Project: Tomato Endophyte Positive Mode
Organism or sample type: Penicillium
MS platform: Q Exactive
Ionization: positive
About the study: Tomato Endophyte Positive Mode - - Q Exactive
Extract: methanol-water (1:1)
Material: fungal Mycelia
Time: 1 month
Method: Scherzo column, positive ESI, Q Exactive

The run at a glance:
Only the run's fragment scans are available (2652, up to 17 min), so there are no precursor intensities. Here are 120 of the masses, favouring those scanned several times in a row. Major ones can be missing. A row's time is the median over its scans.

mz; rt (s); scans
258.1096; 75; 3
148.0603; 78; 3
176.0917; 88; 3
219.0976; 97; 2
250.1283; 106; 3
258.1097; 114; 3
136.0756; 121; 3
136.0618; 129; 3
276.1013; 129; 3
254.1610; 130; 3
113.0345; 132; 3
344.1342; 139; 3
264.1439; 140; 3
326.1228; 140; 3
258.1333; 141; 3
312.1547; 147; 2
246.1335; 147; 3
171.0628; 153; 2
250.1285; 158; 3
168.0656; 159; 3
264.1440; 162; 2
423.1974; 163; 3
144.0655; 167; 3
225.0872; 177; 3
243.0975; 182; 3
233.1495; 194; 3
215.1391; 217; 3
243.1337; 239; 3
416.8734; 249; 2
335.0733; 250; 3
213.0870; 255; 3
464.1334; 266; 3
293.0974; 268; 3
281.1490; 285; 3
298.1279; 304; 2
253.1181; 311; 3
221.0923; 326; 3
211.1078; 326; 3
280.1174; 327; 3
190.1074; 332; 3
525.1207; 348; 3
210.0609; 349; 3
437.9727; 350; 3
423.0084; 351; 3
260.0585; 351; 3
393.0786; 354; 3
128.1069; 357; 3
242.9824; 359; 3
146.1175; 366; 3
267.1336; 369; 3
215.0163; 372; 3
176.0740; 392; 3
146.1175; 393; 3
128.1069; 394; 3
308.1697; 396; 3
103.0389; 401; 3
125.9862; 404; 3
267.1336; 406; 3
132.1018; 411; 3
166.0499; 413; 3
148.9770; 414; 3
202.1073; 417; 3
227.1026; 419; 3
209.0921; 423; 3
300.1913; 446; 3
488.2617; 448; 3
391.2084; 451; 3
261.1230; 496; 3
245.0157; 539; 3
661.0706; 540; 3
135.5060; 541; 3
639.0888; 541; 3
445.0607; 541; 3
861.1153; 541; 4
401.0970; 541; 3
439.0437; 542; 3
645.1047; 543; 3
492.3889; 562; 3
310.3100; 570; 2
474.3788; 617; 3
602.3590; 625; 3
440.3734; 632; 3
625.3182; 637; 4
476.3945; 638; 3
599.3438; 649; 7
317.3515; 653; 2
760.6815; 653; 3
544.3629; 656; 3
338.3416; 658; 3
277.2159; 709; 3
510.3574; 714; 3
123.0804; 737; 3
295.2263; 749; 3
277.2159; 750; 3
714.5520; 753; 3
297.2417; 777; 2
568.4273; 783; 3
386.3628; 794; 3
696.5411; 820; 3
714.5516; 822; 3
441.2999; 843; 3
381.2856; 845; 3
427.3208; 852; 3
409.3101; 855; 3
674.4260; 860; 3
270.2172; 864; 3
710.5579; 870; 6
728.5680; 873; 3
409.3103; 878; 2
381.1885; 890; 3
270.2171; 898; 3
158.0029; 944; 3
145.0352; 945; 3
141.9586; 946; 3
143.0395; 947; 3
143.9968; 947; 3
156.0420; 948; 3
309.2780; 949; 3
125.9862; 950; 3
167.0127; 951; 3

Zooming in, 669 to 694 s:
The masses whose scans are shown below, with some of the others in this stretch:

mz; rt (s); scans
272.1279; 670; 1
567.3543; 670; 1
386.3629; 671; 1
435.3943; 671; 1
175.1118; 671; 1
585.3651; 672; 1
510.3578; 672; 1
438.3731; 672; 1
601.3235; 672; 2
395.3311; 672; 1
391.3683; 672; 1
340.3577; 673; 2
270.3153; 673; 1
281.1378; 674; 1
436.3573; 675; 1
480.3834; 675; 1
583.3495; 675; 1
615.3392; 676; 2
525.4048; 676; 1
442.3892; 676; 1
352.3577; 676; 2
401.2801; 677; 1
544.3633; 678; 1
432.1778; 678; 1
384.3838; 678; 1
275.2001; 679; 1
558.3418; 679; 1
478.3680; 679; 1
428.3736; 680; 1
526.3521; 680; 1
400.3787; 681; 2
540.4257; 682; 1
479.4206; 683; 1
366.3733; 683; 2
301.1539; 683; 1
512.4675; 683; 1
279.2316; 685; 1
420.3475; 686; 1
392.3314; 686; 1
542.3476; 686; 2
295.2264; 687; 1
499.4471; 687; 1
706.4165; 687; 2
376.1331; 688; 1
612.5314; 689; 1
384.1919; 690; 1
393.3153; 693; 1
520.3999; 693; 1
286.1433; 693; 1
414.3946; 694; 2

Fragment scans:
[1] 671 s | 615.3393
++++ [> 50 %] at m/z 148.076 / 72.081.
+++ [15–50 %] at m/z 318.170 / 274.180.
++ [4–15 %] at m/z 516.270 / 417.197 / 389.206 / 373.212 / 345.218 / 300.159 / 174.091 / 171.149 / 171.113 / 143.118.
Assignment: Tentative composition C32H47N4O8+.
Peak formulas, by exact mass: 72.081 C4H10N+ | 143.118 C7H15N2O+ | 148.076 C9H10NO+ | 171.113 C8H15N2O2+ | 171.149 C9H19N2O+ | 174.091 C11H12NO+ | 274.180 C17H24NO2+ | 300.159 C18H22NO3+ | 318.170 C18H24NO4+ | 345.218 C20H29N2O3+ | 373.212 C21H29N2O4+ | 389.206 C21H29N2O5+ | 417.197 C17H29N4O8+ loss of C15H18 | 516.270 C27H38N3O7+ loss of C5H9NO

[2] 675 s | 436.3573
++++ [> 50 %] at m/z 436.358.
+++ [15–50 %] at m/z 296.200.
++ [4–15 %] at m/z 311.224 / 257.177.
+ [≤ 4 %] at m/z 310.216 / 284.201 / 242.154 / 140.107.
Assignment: Tentative composition C30H46NO+.
Structure candidates for C30H45NO [M+H]+, most likely first: C=C(CCC(C)C1CCN=C2C3=C(CCC21C)C1(C)C=CC(=O)C(C)(C)C1CC3)C(C)C (in silico): 0.10 | other: 0.90
Peak formulas, by exact mass: 140.107 C8H14NO+ | 242.154 C16H20NO+ loss of C14H26 | 257.177 C17H23NO+• | 284.201 C19H26NO+ loss of C11H20 | 296.200 C20H26NO+ loss of C10H20 | 310.216 C21H28NO+ loss of C9H18 | 311.224 C21H29NO+• | 436.358 precursor

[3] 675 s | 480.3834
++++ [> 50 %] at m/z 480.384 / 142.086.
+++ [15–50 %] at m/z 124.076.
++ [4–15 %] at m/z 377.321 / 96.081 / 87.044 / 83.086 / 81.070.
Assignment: The ion is best explained as C32H50NO2+.
Peak formulas, by exact mass: 81.070 C6H9+ | 83.086 C6H11+ | 87.044 C4H7O2+ | 96.081 C6H10N+ | 124.076 C7H10NO+ | 142.086 C7H12NO2+ | 377.321 C28H41+ loss of C4H9NO2 | 480.384 precursor

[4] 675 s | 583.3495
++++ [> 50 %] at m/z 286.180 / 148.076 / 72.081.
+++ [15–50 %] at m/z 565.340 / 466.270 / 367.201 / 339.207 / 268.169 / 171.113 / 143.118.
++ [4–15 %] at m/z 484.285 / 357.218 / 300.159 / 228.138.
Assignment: Neutral losses: H2O to 565.340. Low-mass fragments fit 171.113 C8H15N2O2+, 143.118 C7H15N2O+, 72.081 C4H10N+. Candidate ion formulas, none certain: C32H47N4O6+ 0.34. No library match.

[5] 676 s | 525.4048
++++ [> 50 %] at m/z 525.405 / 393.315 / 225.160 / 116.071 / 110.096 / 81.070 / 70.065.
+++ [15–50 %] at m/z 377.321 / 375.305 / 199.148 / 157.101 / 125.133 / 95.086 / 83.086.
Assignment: Level 4: C33H52N2O3 | [M+H]+.
Peak formulas, by exact mass: 70.065 C4H8N+ | 81.070 C6H9+ | 83.086 C6H11+ | 95.086 C7H11+ | 110.096 C7H12N+ | 116.071 C5H10NO2+ | 125.133 C9H17+ | 157.101 C12H13+ | 199.148 C15H19+ | 225.160 C12H21N2O2+ | 375.305 C28H39+ loss of C5H14N2O3 | 377.321 C28H41+ loss of C5H12N2O3 | 393.315 C28H41O+ loss of C5H12N2O2 | 525.405 precursor

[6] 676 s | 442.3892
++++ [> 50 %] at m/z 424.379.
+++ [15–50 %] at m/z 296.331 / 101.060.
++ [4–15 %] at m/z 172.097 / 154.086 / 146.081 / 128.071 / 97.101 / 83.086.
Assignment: C26H52NO4+; most likely C26H51NO4 as [M+H]+. No structure assigned.
Peak formulas, by exact mass: 83.086 C6H11+ | 97.101 C7H13+ | 101.060 C5H9O2+ | 128.071 C6H10NO2+ | 146.081 C6H12NO3+ | 154.086 C8H12NO2+ | 172.097 C8H14NO3+ | 296.331 C20H42N+ loss of C6H10O4 | 424.379 C26H50NO3+ loss of H2O

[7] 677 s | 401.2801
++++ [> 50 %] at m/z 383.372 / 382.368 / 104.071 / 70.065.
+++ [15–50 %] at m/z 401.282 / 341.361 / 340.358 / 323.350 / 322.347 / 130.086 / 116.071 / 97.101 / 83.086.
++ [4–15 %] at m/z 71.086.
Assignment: Low-mass fragments fit 130.086 C6H12NO2+, 116.071 C5H10NO2+, 104.071 C4H10NO2+, 97.101 C7H13+, 83.086 C6H11+, 71.086 C5H11+, 70.065 C4H8N+. No confident formula. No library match.

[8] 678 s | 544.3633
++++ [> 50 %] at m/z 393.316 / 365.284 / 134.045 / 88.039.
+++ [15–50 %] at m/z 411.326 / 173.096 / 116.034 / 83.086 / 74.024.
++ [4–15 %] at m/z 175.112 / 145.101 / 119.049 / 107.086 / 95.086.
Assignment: Tentative composition C32H50NO6+.
Peak formulas, by exact mass: 74.024 C2H4NO2+ | 83.086 C6H11+ | 88.039 C3H6NO2+ | 95.086 C7H11+ | 107.086 C8H11+ | 116.034 C4H6NO3+ | 119.049 C8H7O+ | 134.045 C4H8NO4+ | 145.101 C11H13+ | 173.096 C12H13O+ | 175.112 C12H15O+ | 365.284 C26H37O+ loss of C6H13NO5 | 393.316 C28H41O+ loss of C4H9NO5 | 411.326 C28H43O2+ loss of C4H7NO4

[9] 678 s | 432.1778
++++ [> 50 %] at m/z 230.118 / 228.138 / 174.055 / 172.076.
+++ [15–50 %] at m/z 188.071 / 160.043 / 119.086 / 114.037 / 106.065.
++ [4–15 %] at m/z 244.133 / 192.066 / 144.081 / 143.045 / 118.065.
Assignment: Low-mass fragments fit 144.081 C10H10N+, 143.045 C5H7N2O3+, 119.086 C9H11+, 118.065 C8H8N+, 106.065 C7H8N+. Candidate ion formulas, none certain: C22H30N3O2S2+ 0.30. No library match.

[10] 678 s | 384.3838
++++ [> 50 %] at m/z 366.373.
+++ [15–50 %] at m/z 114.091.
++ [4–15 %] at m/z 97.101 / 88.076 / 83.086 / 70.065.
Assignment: C24H50NO2+; most likely C24H49NO2 as [M+H]+. No structure assigned.
Peak formulas, by exact mass: 70.065 C4H8N+ | 83.086 C6H11+ | 88.076 C4H10NO+ | 97.101 C7H13+ | 114.091 C6H12NO+ | 366.373 C24H48NO+ loss of H2O

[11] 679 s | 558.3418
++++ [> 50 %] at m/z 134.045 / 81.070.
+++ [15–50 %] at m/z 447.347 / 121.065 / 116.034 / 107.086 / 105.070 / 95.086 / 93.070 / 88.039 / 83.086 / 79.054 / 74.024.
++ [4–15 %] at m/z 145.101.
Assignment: C32H48NO7+; most likely C32H47NO7 as [M+H]+. No structure assigned.
Peak formulas, by exact mass: 74.024 C2H4NO2+ | 79.054 C6H7+ | 81.070 C6H9+ | 83.086 C6H11+ | 88.039 C3H6NO2+ | 93.070 C7H9+ | 95.086 C7H11+ | 105.070 C8H9+ | 107.086 C8H11+ | 116.034 C4H6NO3+ | 121.065 C8H9O+ | 134.045 C4H8NO4+ | 145.101 C11H13+

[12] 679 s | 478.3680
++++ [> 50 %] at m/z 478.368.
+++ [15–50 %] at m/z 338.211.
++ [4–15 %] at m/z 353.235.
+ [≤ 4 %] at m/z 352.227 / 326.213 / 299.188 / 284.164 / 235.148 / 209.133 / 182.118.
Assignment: Level 4: C32H47NO2 | [M+H]+.
Peak formulas, by exact mass: 182.118 C10H16NO2+ | 209.133 C16H17+ | 235.148 C18H19+ | 284.164 C18H22NO2+ loss of C14H26 | 299.188 C19H25NO2+• | 326.213 C21H28NO2+ loss of C11H20 | 338.211 C22H28NO2+ loss of C10H20 | 352.227 C23H30NO2+ loss of C9H18 | 353.235 C23H31NO2+• | 478.368 precursor

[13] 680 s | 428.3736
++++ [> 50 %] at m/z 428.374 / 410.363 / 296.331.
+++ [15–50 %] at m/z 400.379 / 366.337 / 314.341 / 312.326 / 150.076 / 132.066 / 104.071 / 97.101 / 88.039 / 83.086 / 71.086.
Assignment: Composition C25H50NO4+; not identified further.
Peak formulas, by exact mass: 71.086 C5H11+ | 83.086 C6H11+ | 88.039 C3H6NO2+ | 97.101 C7H13+ | 104.071 C4H10NO2+ | 132.066 C5H10NO3+ | 150.076 C5H12NO4+ | 296.331 C20H42N+ loss of C5H8O4 | 312.326 C20H42NO+ loss of C5H8O3 | 314.341 C20H44NO+ loss of C5H6O3 | 366.337 C23H44NO2+ loss of C2H6O2 | 400.379 C24H50NO3+ loss of CO | 410.363 C25H48NO3+ loss of H2O | 428.374 precursor

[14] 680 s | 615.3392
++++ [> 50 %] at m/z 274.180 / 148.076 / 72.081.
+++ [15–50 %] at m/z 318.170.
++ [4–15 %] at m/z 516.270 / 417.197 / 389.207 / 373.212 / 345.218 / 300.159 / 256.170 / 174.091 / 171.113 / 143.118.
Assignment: Tentative composition C32H47N4O8+.
Peak formulas, by exact mass: 72.081 C4H10N+ | 143.118 C7H15N2O+ | 148.076 C9H10NO+ | 171.113 C8H15N2O2+ | 174.091 C11H12NO+ | 256.170 C17H22NO+ | 274.180 C17H24NO2+ | 300.159 C18H22NO3+ | 318.170 C18H24NO4+ | 345.218 C20H29N2O3+ | 373.212 C21H29N2O4+ | 389.207 C21H29N2O5+ | 417.197 C17H29N4O8+ loss of C15H18 | 516.270 C27H38N3O7+ loss of C5H9NO

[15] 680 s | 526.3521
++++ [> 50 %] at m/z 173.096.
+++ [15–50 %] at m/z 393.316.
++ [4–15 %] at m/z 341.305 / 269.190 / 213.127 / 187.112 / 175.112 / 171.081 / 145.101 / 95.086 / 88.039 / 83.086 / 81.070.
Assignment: Tentative composition C32H48NO5+.
Peak formulas, by exact mass: 81.070 C6H9+ | 83.086 C6H11+ | 88.039 C3H6NO2+ | 95.086 C7H11+ | 145.101 C11H13+ | 171.081 C12H11O+ | 173.096 C12H13O+ | 175.112 C12H15O+ | 187.112 C13H15O+ | 213.127 C15H17O+ | 269.190 C19H25O+ | 341.305 C21H41O3+ loss of C11H7NO2 | 393.316 C28H41O+ loss of C4H7NO4

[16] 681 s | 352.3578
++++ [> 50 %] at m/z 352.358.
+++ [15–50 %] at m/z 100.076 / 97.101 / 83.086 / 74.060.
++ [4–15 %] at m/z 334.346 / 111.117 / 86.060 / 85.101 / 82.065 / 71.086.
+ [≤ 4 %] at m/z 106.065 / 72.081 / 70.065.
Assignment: C23H46NO+; most likely C23H45NO as [M+H]+. No structure assigned.
Peak formulas, by exact mass: 70.065 C4H8N+ | 71.086 C5H11+ | 72.081 C4H10N+ | 74.060 C3H8NO+ | 82.065 C5H8N+ | 83.086 C6H11+ | 85.101 C6H13+ | 86.060 C4H8NO+ | 97.101 C7H13+ | 100.076 C5H10NO+ | 111.117 C8H15+ | 334.346 C23H44N+ loss of H2O | 352.358 precursor

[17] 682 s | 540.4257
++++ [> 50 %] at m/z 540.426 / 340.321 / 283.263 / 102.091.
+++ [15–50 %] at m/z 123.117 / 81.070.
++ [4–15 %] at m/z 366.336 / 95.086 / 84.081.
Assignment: Composition C31H58NO6+; not identified further.
Peak formulas, by exact mass: 81.070 C6H9+ | 84.081 C5H10N+ | 95.086 C7H11+ | 102.091 C5H12NO+ | 123.117 C9H15+ | 283.263 C18H35O2+ | 340.321 C21H42NO2+ | 366.336 C23H44NO2+ loss of C8H14O4 | 540.426 precursor

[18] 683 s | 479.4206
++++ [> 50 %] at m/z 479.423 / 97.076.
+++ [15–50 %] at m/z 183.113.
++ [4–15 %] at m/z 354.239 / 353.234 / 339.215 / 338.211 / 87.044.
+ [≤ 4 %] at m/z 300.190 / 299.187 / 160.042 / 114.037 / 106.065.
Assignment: Low-mass fragments fit 106.065 C7H8N+, 97.076 C5H9N2+, 87.044 C4H7O2+. Candidate ion formulas, none certain: C29H55N2O3+ 0.20. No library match.

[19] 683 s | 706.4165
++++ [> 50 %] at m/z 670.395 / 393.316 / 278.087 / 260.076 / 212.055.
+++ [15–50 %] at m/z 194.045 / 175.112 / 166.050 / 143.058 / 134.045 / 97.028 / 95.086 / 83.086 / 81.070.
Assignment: Tentative composition C38H60NO11+.
Peak formulas, by exact mass: 81.070 C6H9+ | 83.086 C6H11+ | 95.086 C7H11+ | 97.028 C5H5O2+ | 134.045 C4H8NO4+ | 166.050 C8H8NO3+ | 175.112 C12H15O+ | 194.045 C9H8NO4+ | 212.055 C9H10NO5+ | 260.076 C10H14NO7+ | 278.087 C10H16NO8+ | 393.316 C28H41O+ | 670.395 C38H56NO9+ loss of 2 H2O

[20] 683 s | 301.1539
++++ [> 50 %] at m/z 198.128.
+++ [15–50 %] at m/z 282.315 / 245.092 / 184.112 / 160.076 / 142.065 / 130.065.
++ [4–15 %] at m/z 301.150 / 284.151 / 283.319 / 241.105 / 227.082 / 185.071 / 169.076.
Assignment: [M+H]+ of C17H20N2O3; best candidate, uncertain: COC(=O)C(Cc1c[nH]c2c(CC=C(C)C)cccc12)=NO.
Structure candidates for C17H20N2O3 [M+H]+, most likely first: COC(=O)C(Cc1c[nH]c2c(CC=C(C)C)cccc12)=NO: 0.56 | other: 0.44
Peak formulas, by exact mass: 130.065 C9H8N+ loss of C8H13NO3 | 142.065 C10H8N+ loss of C7H13NO3 | 160.076 C10H10NO+ loss of C7H11NO2 | 169.076 C11H9N2+ loss of C6H12O3 | 184.112 C13H14N+ loss of C4H7NO3 | 185.071 C11H9N2O+ loss of C6H12O2 | 198.128 C14H16N+ loss of C3H5NO3 | 227.082 C13H11N2O2+ loss of C4H10O | 245.092 C13H13N2O3+ loss of C4H8

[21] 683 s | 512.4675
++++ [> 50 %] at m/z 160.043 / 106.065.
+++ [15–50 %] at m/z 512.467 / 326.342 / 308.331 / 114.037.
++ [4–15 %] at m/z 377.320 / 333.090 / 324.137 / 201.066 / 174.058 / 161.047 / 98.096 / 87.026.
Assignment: Low-mass fragments fit 106.065 C7H8N+, 98.096 C6H12N+. No confident formula. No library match.

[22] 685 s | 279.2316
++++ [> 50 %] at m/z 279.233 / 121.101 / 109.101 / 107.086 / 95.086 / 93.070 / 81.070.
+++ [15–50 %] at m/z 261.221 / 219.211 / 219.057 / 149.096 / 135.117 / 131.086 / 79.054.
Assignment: Composition C18H31O2+; not identified further.
Peak formulas, by exact mass: 79.054 C6H7+ | 81.070 C6H9+ loss of C12H22O2 | 93.070 C7H9+ loss of C11H22O2 | 95.086 C7H11+ loss of C11H20O2 | 107.086 C8H11+ loss of C10H20O2 | 109.101 C8H13+ loss of C10H18O2 | 121.101 C9H13+ loss of C9H18O2 | 131.086 C10H11+ | 135.117 C10H15+ loss of C8H16O2 | 149.096 C10H13O+ loss of C8H18O | 219.211 C16H27+ loss of C2H4O2 | 261.221 C18H29O+ loss of H2O | 279.233 precursor

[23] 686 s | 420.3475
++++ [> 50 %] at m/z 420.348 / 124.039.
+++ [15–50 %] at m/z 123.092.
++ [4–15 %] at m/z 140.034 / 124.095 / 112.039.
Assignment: Low-mass fragments fit 140.034 C6H6NO3+, 124.039 C6H6NO2+, 123.092 C7H11N2+, 112.039 C5H6NO2+. No confident formula. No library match.

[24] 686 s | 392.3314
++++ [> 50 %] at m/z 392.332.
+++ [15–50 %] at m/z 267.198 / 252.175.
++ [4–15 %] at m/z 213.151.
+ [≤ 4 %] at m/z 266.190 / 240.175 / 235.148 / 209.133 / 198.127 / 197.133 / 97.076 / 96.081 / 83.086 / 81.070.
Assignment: C28H42N+; most likely C28H41N as [M+H]+. No structure assigned.
Peak formulas, by exact mass: 81.070 C6H9+ | 83.086 C6H11+ | 96.081 C6H10N+ | 197.133 C15H17+ loss of C13H25N | 198.127 C14H16N+ loss of C14H26 | 209.133 C16H17+ loss of C12H25N | 213.151 C15H19N+• | 235.148 C18H19+ loss of C10H23N | 240.175 C17H22N+ loss of C11H20 | 252.175 C18H22N+ loss of C10H20 | 266.190 C19H24N+ loss of C9H18 | 267.198 C19H25N+• | 392.332 precursor

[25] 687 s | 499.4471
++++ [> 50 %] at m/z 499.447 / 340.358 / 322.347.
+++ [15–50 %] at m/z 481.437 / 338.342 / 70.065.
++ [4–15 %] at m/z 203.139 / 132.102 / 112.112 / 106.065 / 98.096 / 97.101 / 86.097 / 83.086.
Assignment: C29H59N2O4+; most likely C29H58N2O4 as [M+H]+. No structure assigned. Likely class: Carboxylic acids and derivatives.
Peak formulas, by exact mass: 70.065 C4H8N+ | 83.086 C6H11+ | 86.097 C5H12N+ | 97.101 C7H13+ | 98.096 C6H12N+ | 106.065 C7H8N+ | 112.112 C7H14N+ | 132.102 C6H14NO2+ | 203.139 C9H19N2O3+ | 322.347 C22H44N+ loss of C7H15NO4 | 338.342 C22H44NO+ loss of C7H15NO3 | 340.358 C22H46NO+ loss of C7H13NO3 | 481.437 C29H57N2O3+ loss of H2O | 499.447 precursor

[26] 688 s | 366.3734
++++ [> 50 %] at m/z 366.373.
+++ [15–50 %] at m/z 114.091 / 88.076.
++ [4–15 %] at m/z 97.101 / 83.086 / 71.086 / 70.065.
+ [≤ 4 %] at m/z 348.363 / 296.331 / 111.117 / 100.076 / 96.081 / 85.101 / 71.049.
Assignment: Appears at about the same time as scan 10, and the two masses fit one molecule, C24H49NO2, as [M+H]+ there and [M+H-H2O]+ here. The ion is then C24H48NO+.
Peak formulas, by exact mass: 70.065 C4H8N+ | 71.049 C4H7O+ | 71.086 C5H11+ | 83.086 C6H11+ | 85.101 C6H13+ | 88.076 C4H10NO+ | 96.081 C6H10N+ | 97.101 C7H13+ | 100.076 C5H10NO+ | 111.117 C8H15+ | 114.091 C6H12NO+ | 296.331 C20H42N+ loss of C4H6O | 348.363 C24H46N+ loss of H2O | 366.373 precursor

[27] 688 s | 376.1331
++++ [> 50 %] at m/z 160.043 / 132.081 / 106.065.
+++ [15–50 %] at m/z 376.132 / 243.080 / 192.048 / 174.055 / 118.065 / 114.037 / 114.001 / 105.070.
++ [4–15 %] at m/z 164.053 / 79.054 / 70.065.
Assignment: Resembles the [M+H]+ spectrum of Ampicillin (CC1(C)SC2C(N=C(O)C(N)c3ccccc3)C(=O)N2C1C(=O)O, m/z 350.1169); the precursor differs by +C2H2. So [M+H]+ of C18H21N3O4S. The scaffold is a hypothesis.
Peak formulas, by exact mass: 70.065 C4H8N+ | 79.054 C6H7+ | 105.070 C8H9+ | 106.065 C7H8N+ | 114.001 C4H4NOS+ | 114.037 C5H8NS+ | 118.065 C8H8N+ | 132.081 C9H10N+ | 160.043 C6H10NO2S+ | 164.053 C9H10NS+ | 174.055 C10H8NO2+ | 192.048 C10H10NOS+ loss of C8H12N2O3 | 376.132 precursor

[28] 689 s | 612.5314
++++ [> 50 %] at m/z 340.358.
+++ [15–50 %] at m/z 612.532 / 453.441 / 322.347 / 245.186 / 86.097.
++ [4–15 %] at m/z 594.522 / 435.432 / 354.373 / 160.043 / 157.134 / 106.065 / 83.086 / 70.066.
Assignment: Low-mass fragments fit 157.134 C8H17N2O+, 106.065 C7H8N+, 86.097 C5H12N+, 83.086 C6H11+, 70.066 C4H8N+. Candidate ion formulas, none certain: C35H70N3O5+ 0.42. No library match.

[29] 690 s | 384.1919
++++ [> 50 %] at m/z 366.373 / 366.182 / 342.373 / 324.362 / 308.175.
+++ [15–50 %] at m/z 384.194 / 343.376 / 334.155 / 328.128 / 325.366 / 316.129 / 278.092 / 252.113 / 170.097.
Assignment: Tentative composition C21H26N3O4+.
Peak formulas, by exact mass: 170.097 C12H12N+ | 252.113 C15H14N3O+ loss of C6H12O3 | 308.175 C19H22N3O+ loss of C2H4O3 | 316.129 C16H18N3O4+ loss of C5H8 | 328.128 C17H18N3O4+ loss of C4H8 | 334.155 C20H20N3O2+ | 366.182 C21H24N3O3+ loss of H2O | 384.194 precursor

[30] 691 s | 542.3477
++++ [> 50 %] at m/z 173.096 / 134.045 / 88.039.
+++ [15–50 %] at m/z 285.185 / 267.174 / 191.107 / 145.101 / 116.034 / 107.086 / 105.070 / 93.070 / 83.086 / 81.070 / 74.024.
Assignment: Composition C32H48NO6+; not identified further.
Peak formulas, by exact mass: 74.024 C2H4NO2+ | 81.070 C6H9+ | 83.086 C6H11+ | 88.039 C3H6NO2+ | 93.070 C7H9+ | 105.070 C8H9+ | 107.086 C8H11+ | 116.034 C4H6NO3+ | 134.045 C4H8NO4+ | 145.101 C11H13+ | 173.096 C12H13O+ | 191.107 C12H15O2+ | 267.174 C19H23O+ | 285.185 C19H25O2+

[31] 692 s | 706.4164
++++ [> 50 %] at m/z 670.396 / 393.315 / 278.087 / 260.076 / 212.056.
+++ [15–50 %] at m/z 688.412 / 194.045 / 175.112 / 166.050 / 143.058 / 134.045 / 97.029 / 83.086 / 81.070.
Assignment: Tentative composition C38H60NO11+.
Peak formulas, by exact mass: 81.070 C6H9+ | 83.086 C6H11+ | 97.029 C5H5O2+ | 134.045 C4H8NO4+ | 166.050 C8H8NO3+ | 175.112 C12H15O+ | 194.045 C9H8NO4+ | 212.056 C9H10NO5+ | 260.076 C10H14NO7+ | 278.087 C10H16NO8+ | 393.315 C28H41O+ | 670.396 C38H56NO9+ loss of 2 H2O

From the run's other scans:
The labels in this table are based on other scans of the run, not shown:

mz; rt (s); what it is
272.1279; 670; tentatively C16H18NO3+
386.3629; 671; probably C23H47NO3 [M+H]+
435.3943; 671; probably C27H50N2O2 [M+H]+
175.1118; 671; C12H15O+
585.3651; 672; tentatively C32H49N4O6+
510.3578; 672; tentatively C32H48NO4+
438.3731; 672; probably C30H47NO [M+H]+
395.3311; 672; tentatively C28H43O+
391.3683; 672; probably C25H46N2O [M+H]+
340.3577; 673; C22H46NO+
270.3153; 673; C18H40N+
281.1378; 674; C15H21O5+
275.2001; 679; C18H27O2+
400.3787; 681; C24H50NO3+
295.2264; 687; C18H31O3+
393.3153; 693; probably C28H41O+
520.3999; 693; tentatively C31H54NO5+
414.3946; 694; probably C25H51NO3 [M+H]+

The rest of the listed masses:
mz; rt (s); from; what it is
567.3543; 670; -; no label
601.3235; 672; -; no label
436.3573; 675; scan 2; tentatively C30H46NO+
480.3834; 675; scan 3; C32H50NO2+
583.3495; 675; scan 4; no label
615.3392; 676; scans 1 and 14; tentatively C32H47N4O8+
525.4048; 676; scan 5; probably C33H52N2O3 [M+H]+
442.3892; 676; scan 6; probably C26H51NO4 [M+H]+
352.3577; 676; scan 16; probably C23H45NO [M+H]+
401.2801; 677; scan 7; no label
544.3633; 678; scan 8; tentatively C32H50NO6+
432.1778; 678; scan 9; no label
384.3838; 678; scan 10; probably C24H49NO2 [M+H]+
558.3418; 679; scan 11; probably C32H47NO7 [M+H]+
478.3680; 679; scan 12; probably C32H47NO2 [M+H]+
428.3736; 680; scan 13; C25H50NO4+
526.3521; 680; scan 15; tentatively C32H48NO5+
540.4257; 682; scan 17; C31H58NO6+
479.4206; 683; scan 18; no label
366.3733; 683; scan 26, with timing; probably [M+H-H2O]+ of the molecule that gives 384.3838 (C24H49NO2)
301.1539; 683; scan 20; tentatively COC(=O)C(Cc1c[nH]c2c(CC=C(C)C)cccc12)=NO, C17H20N2O3 [M+H]+
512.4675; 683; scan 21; no label
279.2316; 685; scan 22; C18H31O2+
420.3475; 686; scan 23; no label
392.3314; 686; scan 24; probably C28H41N [M+H]+
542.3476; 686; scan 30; C32H48NO6+
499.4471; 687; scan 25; probably C29H58N2O4 [M+H]+
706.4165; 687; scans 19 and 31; tentatively C38H60NO11+
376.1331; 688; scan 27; probably C18H21N3O4S [M+H]+
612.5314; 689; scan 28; no label
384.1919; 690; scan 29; tentatively C21H26N3O4+
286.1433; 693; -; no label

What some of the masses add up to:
- At 678 s, 2 masses probably come from one molecule, C24H49NO2: 384.3838 [M+H]+ and 366.3733 [M+H-H2O]+.